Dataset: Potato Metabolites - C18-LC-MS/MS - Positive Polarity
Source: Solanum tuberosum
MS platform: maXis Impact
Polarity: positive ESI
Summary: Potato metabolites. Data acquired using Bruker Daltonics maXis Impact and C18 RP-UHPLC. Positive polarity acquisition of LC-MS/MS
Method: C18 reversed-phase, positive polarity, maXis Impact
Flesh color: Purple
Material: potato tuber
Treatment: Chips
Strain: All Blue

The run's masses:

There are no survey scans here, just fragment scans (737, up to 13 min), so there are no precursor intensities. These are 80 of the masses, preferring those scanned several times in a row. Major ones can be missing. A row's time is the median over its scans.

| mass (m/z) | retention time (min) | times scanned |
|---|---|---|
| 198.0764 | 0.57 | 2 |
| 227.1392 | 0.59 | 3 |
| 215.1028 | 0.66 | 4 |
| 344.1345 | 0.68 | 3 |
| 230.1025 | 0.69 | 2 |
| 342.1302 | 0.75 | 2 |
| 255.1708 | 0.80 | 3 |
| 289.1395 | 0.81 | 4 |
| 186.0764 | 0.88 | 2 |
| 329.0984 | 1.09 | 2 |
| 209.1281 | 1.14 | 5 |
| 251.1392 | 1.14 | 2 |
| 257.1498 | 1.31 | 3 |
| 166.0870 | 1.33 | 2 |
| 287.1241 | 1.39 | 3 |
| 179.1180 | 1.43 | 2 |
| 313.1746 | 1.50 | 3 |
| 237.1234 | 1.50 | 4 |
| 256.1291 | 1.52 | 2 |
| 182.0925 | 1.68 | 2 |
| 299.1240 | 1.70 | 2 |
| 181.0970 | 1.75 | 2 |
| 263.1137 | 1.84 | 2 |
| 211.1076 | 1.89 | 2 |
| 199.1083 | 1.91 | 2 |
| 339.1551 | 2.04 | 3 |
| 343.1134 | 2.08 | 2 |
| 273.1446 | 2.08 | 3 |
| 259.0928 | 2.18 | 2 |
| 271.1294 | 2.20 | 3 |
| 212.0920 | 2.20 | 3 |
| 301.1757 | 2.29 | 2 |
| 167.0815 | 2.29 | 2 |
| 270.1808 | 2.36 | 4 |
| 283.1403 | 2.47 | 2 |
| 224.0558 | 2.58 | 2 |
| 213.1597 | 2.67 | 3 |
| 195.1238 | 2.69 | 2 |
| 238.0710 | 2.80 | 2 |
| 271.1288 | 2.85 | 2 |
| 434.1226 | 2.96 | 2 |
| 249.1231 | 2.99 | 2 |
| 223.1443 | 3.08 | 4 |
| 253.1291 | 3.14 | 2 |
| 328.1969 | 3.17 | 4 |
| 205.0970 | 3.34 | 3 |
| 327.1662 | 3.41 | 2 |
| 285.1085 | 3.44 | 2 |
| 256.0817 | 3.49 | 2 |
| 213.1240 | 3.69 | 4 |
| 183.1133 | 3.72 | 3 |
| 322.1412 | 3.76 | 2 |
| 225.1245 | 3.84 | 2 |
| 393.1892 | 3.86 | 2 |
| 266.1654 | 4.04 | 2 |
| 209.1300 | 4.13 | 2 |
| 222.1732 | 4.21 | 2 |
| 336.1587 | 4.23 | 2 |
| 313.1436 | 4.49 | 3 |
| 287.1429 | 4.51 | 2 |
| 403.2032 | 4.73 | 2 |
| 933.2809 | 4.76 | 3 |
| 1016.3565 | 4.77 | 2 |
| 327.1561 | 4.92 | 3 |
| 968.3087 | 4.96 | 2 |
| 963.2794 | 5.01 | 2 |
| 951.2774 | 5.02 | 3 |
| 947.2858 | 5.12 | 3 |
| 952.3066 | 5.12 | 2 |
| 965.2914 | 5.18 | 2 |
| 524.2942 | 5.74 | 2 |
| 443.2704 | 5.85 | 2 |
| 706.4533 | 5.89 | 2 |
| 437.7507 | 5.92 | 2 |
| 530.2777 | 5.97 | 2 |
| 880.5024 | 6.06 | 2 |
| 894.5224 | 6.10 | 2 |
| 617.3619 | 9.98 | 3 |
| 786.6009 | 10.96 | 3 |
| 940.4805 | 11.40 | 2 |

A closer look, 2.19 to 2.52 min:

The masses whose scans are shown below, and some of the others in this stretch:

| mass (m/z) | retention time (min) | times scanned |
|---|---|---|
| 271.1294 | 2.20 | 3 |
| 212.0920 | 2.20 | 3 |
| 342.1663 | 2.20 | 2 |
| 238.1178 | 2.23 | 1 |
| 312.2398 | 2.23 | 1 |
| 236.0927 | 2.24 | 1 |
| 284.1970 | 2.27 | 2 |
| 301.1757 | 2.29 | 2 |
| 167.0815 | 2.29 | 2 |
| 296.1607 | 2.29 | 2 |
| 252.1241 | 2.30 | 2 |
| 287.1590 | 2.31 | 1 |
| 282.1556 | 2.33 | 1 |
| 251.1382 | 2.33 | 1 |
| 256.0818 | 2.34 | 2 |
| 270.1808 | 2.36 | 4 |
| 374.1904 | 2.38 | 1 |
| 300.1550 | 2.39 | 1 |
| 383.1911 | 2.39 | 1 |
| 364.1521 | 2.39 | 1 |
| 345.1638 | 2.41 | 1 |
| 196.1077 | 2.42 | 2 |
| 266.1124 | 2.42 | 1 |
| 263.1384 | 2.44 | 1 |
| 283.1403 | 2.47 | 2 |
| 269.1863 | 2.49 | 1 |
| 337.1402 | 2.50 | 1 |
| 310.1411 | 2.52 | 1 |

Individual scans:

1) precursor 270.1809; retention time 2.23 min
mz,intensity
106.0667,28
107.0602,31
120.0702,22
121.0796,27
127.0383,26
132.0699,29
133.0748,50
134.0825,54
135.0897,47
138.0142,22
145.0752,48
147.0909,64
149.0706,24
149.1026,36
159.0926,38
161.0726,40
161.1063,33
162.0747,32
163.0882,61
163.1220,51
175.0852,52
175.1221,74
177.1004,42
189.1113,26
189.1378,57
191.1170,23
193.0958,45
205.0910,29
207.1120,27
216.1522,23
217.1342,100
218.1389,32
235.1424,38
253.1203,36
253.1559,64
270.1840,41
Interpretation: Tentative composition C13H24N3O3+. Estimated probability 0.51.
Fragment ions: 107.0602 = C6H7N2+; 127.0383 = C6H7O3+; 133.0748 = C8H9N2+; 145.0752 = C9H9N2+; 147.0909 = C9H11N2+; 159.0926 = C10H11N2+; 161.1063 = C10H13N2+; 163.1220 = C10H15N2+; 175.0852 = C10H11N2O+; 175.1221 = C11H15N2+; 189.1378 = C12H17N2+; 191.1170 = C11H15N2O+; 193.0958 = C10H13N2O2+; 207.1120 = C11H15N2O2+; 217.1342 = C13H17N2O+ (loss of 2 H2O + NH3); 235.1424 = C13H19N2O2+ (loss of H2O + NH3); 253.1559 = C13H21N2O3+ (loss of NH3); 270.1840 = C13H24N3O3+ (precursor)

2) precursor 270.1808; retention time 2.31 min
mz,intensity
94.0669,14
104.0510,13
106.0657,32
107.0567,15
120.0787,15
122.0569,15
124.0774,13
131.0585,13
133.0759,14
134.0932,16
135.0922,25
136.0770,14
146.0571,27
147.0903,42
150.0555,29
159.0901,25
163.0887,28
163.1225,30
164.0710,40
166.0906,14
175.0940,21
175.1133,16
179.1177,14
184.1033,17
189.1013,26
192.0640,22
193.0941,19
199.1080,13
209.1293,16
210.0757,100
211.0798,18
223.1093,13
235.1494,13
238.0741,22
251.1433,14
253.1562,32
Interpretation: Tentative composition C13H24N3O3+. A better scan would help confirm this. Much of the strong signal is not assigned to this ion.

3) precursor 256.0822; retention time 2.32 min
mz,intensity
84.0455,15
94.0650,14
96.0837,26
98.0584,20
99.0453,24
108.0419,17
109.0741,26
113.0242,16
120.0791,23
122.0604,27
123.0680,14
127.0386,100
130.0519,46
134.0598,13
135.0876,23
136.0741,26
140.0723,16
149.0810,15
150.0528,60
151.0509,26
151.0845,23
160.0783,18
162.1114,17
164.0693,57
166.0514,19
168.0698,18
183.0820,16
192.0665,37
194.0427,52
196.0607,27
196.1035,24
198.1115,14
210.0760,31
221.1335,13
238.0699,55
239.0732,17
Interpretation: Tentative composition C11H14NO6+.

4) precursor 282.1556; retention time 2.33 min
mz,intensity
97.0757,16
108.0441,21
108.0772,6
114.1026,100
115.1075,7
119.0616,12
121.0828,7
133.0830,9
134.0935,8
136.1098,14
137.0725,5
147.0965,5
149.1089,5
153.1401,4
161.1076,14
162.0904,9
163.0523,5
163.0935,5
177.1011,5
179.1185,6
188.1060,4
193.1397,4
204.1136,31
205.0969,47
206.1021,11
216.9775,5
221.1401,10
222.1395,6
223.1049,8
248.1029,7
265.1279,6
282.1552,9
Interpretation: Ranked ion formulas (unconfirmed): C12H20N5O3+ 0.86. If right, neutral C12H19N5O3, [M+H]+. If C12H20N5O3+: fragments: 265.1279 C12H17N4O3+, 205.0969 C11H13N2O2+, 204.1136 C11H14N3O+, 179.1185 C10H15N2O+, 162.0904 C10H12NO+, 161.1076 C10H13N2+, 114.1026 C5H12N3+, 108.0441 C6H6NO+, 97.0757 C5H9N2+.

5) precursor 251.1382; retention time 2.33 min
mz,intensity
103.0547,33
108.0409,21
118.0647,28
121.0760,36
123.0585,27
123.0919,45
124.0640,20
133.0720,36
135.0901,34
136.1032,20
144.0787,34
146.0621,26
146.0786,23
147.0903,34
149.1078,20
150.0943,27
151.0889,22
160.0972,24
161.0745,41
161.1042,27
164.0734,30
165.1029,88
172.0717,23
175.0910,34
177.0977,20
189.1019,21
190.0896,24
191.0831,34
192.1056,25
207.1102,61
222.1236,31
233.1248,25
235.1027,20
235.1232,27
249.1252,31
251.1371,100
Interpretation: Tentative composition C13H19N2O3+.

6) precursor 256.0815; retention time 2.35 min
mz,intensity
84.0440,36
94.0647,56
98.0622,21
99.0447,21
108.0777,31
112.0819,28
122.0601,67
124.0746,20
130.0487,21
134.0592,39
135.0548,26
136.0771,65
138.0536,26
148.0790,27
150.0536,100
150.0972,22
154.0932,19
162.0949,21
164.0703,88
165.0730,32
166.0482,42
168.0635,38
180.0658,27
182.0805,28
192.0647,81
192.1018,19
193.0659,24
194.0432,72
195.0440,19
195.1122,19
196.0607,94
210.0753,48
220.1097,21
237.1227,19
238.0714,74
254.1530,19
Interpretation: The ion is C11H14NO6+. Estimated probability 0.96.
Fragment ions: 84.0440 = C4H6NO+; 94.0647 = C6H8N+; 99.0447 = C5H7O2+; 122.0601 = C7H8NO+; 124.0746 = C7H10NO+; 130.0487 = C5H8NO3+; 134.0592 = C8H8NO+; 138.0536 = C7H8NO2+; 164.0703 = C9H10NO2+ (loss of C2H4O4); 180.0658 = C9H10NO3+ (loss of C2H4O3); 182.0805 = C9H12NO3+ (loss of C2H2O3); 192.0647 = C10H10NO3+ (loss of CH2O2 + H2O); 194.0432 = C9H8NO4+ (loss of C2H6O2); 196.0607 = C9H10NO4+ (loss of C2H4O2); 210.0753 = C10H12NO4+ (loss of CH2O2); 238.0714 = C11H12NO5+ (loss of H2O)

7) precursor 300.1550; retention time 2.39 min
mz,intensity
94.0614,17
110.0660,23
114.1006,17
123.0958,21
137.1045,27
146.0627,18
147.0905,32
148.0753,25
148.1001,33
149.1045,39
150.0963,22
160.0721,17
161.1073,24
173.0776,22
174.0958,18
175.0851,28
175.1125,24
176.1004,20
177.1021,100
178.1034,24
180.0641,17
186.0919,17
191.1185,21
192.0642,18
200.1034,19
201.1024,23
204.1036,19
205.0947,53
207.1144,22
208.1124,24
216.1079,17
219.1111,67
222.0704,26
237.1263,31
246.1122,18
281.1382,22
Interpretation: Ranked ion formulas (unconfirmed): C13H22N3O5+ 0.15.

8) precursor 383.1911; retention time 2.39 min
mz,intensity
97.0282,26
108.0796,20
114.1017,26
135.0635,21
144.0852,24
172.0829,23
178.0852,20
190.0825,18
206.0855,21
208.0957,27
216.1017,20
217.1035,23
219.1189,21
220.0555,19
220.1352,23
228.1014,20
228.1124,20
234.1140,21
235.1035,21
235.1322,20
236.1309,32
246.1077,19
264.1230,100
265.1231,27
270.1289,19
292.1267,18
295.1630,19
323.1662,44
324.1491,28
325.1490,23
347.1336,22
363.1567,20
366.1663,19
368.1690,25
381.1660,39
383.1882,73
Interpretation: Neutral losses: NH3 to 366.1663, C3H9NO2 to 292.1267. By mass alone: 114.1017 C5H12N3+.

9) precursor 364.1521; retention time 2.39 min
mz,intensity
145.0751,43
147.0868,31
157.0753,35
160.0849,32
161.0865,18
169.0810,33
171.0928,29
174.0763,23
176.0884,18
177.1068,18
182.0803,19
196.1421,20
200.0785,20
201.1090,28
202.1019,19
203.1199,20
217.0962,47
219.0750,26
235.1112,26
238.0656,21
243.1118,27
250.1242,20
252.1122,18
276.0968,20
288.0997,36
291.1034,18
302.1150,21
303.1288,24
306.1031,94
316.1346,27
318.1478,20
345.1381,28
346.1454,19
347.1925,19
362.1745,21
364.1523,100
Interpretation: Neutral losses: CH2O2 to 318.1478, C5H7NO3 to 235.1112.

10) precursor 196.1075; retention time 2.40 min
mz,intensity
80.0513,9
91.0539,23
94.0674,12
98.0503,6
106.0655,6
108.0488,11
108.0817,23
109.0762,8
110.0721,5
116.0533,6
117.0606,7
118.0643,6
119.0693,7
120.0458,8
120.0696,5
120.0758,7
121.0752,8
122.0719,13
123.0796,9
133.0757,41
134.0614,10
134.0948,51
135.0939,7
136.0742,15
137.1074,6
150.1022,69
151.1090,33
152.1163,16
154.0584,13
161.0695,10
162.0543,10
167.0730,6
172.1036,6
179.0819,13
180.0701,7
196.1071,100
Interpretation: The ion is C9H14N3O2+. Estimated probability 0.99.
Fragment ions: 91.0539 = C7H7+; 106.0655 = C7H8N+ (loss of C2H6N2O2); 108.0817 = C7H10N+ (loss of C2H4N2O2); 109.0762 = C6H9N2+ (loss of C3H5NO2); 110.0721 = C5H8N3+ (loss of C4H6O2); 118.0643 = C8H8N+ (loss of CH6N2O2); 120.0758 = C3H10N3O2+ (loss of C6H4); 121.0752 = C7H9N2+ (loss of C2H5NO2); 122.0719 = C6H8N3+ (loss of C3H6O2); 123.0796 = C8H11O+ (loss of CH3N3O); 133.0757 = C8H9N2+ (loss of CH5NO2); 137.1074 = C8H13N2+ (loss of CHNO2); 150.1022 = C8H12N3+ (loss of CH2O2); 151.1090 = C8H13N3+•; 179.0819 = C9H11N2O2+ (loss of NH3); 196.1071 = C9H14N3O2+ (precursor)

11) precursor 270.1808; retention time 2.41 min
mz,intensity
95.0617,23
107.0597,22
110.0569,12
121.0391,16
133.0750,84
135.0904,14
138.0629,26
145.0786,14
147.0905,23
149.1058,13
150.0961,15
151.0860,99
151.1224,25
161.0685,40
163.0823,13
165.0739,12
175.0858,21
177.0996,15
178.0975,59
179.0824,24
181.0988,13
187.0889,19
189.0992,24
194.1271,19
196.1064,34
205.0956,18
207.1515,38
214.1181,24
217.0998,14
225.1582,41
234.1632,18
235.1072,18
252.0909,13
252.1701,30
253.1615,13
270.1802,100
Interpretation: Tentative composition C13H24N3O3+. Estimated probability 0.72.
Fragment ions: 107.0597 = C6H7N2+; 121.0391 = C6H5N2O+; 133.0750 = C8H9N2+; 135.0904 = C8H11N2+; 147.0905 = C9H11N2+; 151.0860 = C8H11N2O+; 151.1224 = C9H15N2+; 175.0858 = C10H11N2O+; 178.0975 = C11H14O2+•; 194.1271 = C10H16N3O+ (loss of C3H8O2); 196.1064 = C9H14N3O2+ (loss of C4H10O); 214.1181 = C9H16N3O3+ (loss of C4H8); 225.1582 = C12H21N2O2+ (loss of CH3NO); 252.1701 = C13H22N3O2+ (loss of H2O); 270.1802 = C13H24N3O3+ (precursor)

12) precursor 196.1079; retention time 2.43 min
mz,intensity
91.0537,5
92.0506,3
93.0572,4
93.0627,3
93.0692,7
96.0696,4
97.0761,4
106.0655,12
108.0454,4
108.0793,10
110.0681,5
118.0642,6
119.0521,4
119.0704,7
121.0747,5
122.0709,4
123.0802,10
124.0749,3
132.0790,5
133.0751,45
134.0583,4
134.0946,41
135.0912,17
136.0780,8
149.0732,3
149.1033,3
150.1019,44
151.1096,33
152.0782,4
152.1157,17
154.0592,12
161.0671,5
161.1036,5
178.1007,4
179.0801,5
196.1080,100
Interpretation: The ion is C9H14N3O2+. Estimated probability 0.99.
Fragment ions: 91.0537 = C7H7+; 92.0506 = C6H6N+; 93.0692 = C7H9+; 97.0761 = C5H9N2+ (loss of C4H5NO2); 106.0655 = C7H8N+ (loss of C2H6N2O2); 108.0454 = C6H6NO+ (loss of C3H8N2O); 118.0642 = C8H8N+ (loss of CH6N2O2); 121.0747 = C7H9N2+ (loss of C2H5NO2); 122.0709 = C6H8N3+ (loss of C3H6O2); 123.0802 = C8H11O+ (loss of CH3N3O); 124.0749 = C7H10NO+ (loss of C2H4N2O); 133.0751 = C8H9N2+ (loss of CH5NO2); 135.0912 = C8H11N2+ (loss of CH3NO2); 150.1019 = C8H12N3+ (loss of CH2O2); 151.1096 = C8H13N3+•; 179.0801 = C9H11N2O2+ (loss of NH3); 196.1080 = C9H14N3O2+ (precursor)

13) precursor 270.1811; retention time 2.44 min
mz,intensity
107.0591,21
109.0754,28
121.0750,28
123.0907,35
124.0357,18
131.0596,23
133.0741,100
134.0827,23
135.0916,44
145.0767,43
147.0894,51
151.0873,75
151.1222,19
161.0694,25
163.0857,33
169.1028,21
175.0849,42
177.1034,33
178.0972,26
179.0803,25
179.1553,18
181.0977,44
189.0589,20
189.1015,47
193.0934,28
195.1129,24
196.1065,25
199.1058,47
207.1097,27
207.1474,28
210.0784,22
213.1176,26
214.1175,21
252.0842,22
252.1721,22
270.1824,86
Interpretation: Tentative composition C13H24N3O3+. A better scan would help confirm this. Estimated probability 0.71.
Fragment ions: 107.0591 = C6H7N2+; 109.0754 = C6H9N2+; 121.0750 = C7H9N2+; 123.0907 = C7H11N2+; 131.0596 = C8H7N2+; 134.0827 = C8H10N2+•; 135.0916 = C8H11N2+; 145.0767 = C9H9N2+; 151.0873 = C8H11N2O+; 151.1222 = C9H15N2+; 177.1034 = C10H13N2O+; 179.1553 = C11H19N2+ (loss of C2H5NO3); 181.0977 = C9H13N2O2+ (loss of C4H11NO); 189.1015 = C11H13N2O+; 195.1129 = C10H15N2O2+ (loss of C3H9NO); 196.1065 = C9H14N3O2+ (loss of C4H10O); 214.1175 = C9H16N3O3+ (loss of C4H8); 252.1721 = C13H22N3O2+ (loss of H2O); 270.1824 = C13H24N3O3+ (precursor)

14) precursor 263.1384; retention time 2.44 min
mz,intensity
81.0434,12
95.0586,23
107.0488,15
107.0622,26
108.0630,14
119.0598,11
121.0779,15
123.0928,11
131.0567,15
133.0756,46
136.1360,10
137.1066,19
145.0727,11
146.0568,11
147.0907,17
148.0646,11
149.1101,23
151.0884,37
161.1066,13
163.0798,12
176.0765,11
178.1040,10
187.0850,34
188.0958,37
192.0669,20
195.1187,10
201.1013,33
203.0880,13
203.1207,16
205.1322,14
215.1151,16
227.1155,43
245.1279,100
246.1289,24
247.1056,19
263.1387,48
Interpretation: Tentative composition C14H19N2O3+. This spectrum alone may not be enough to confirm it.

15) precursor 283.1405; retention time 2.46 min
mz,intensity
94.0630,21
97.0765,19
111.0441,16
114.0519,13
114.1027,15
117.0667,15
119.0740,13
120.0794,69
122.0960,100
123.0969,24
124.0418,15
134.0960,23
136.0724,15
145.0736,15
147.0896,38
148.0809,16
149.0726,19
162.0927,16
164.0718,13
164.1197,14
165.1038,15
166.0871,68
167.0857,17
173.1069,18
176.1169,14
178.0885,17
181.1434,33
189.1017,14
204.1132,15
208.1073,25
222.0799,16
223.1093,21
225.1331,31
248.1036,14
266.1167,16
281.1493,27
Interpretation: Neutral losses: H2O + NH3 to 248.1036, C2H5NO2 to 208.1073. By mass alone: 173.1069 C11H13N2+, 134.0960 C9H12N+, 122.0960 C8H12N+, 97.0765 C5H9N2+.

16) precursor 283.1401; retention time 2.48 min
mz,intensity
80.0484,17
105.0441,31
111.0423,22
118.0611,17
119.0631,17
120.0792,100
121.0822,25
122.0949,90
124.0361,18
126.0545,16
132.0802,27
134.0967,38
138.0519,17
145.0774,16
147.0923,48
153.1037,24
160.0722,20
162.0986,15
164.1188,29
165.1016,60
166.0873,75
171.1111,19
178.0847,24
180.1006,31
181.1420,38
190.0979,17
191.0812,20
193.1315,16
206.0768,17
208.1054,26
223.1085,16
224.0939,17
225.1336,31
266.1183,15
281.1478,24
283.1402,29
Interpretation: By mass alone: 166.0873 C9H12NO2+, 134.0967 C9H12N+.

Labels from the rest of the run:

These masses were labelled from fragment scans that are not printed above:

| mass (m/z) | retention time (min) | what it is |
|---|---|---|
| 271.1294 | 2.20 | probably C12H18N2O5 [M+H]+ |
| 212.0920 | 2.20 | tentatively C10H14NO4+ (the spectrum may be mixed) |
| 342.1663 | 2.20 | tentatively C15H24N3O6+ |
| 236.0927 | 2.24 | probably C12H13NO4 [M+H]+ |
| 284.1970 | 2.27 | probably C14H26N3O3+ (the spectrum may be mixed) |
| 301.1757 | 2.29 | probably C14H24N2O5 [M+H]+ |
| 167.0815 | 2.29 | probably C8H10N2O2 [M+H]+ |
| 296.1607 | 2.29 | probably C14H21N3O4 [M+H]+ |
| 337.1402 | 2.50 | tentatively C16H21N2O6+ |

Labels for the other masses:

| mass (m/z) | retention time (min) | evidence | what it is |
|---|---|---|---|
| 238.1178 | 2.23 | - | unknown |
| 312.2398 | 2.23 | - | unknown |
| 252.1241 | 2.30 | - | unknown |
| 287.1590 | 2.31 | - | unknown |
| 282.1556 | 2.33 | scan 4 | unknown |
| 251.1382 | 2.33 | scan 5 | tentatively C13H19N2O3+ |
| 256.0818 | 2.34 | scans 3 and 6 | tentatively C11H14NO6+ |
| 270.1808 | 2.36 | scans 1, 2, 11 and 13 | tentatively C13H24N3O3+ |
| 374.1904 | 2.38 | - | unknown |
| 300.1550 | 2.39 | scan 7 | unknown |
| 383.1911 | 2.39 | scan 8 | unknown |
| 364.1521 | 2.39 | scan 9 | unknown |
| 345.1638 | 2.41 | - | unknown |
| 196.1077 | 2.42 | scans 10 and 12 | C9H14N3O2+ |
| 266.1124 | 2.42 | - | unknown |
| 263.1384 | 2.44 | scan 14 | tentatively C14H19N2O3+ |
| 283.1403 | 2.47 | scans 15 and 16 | unknown |
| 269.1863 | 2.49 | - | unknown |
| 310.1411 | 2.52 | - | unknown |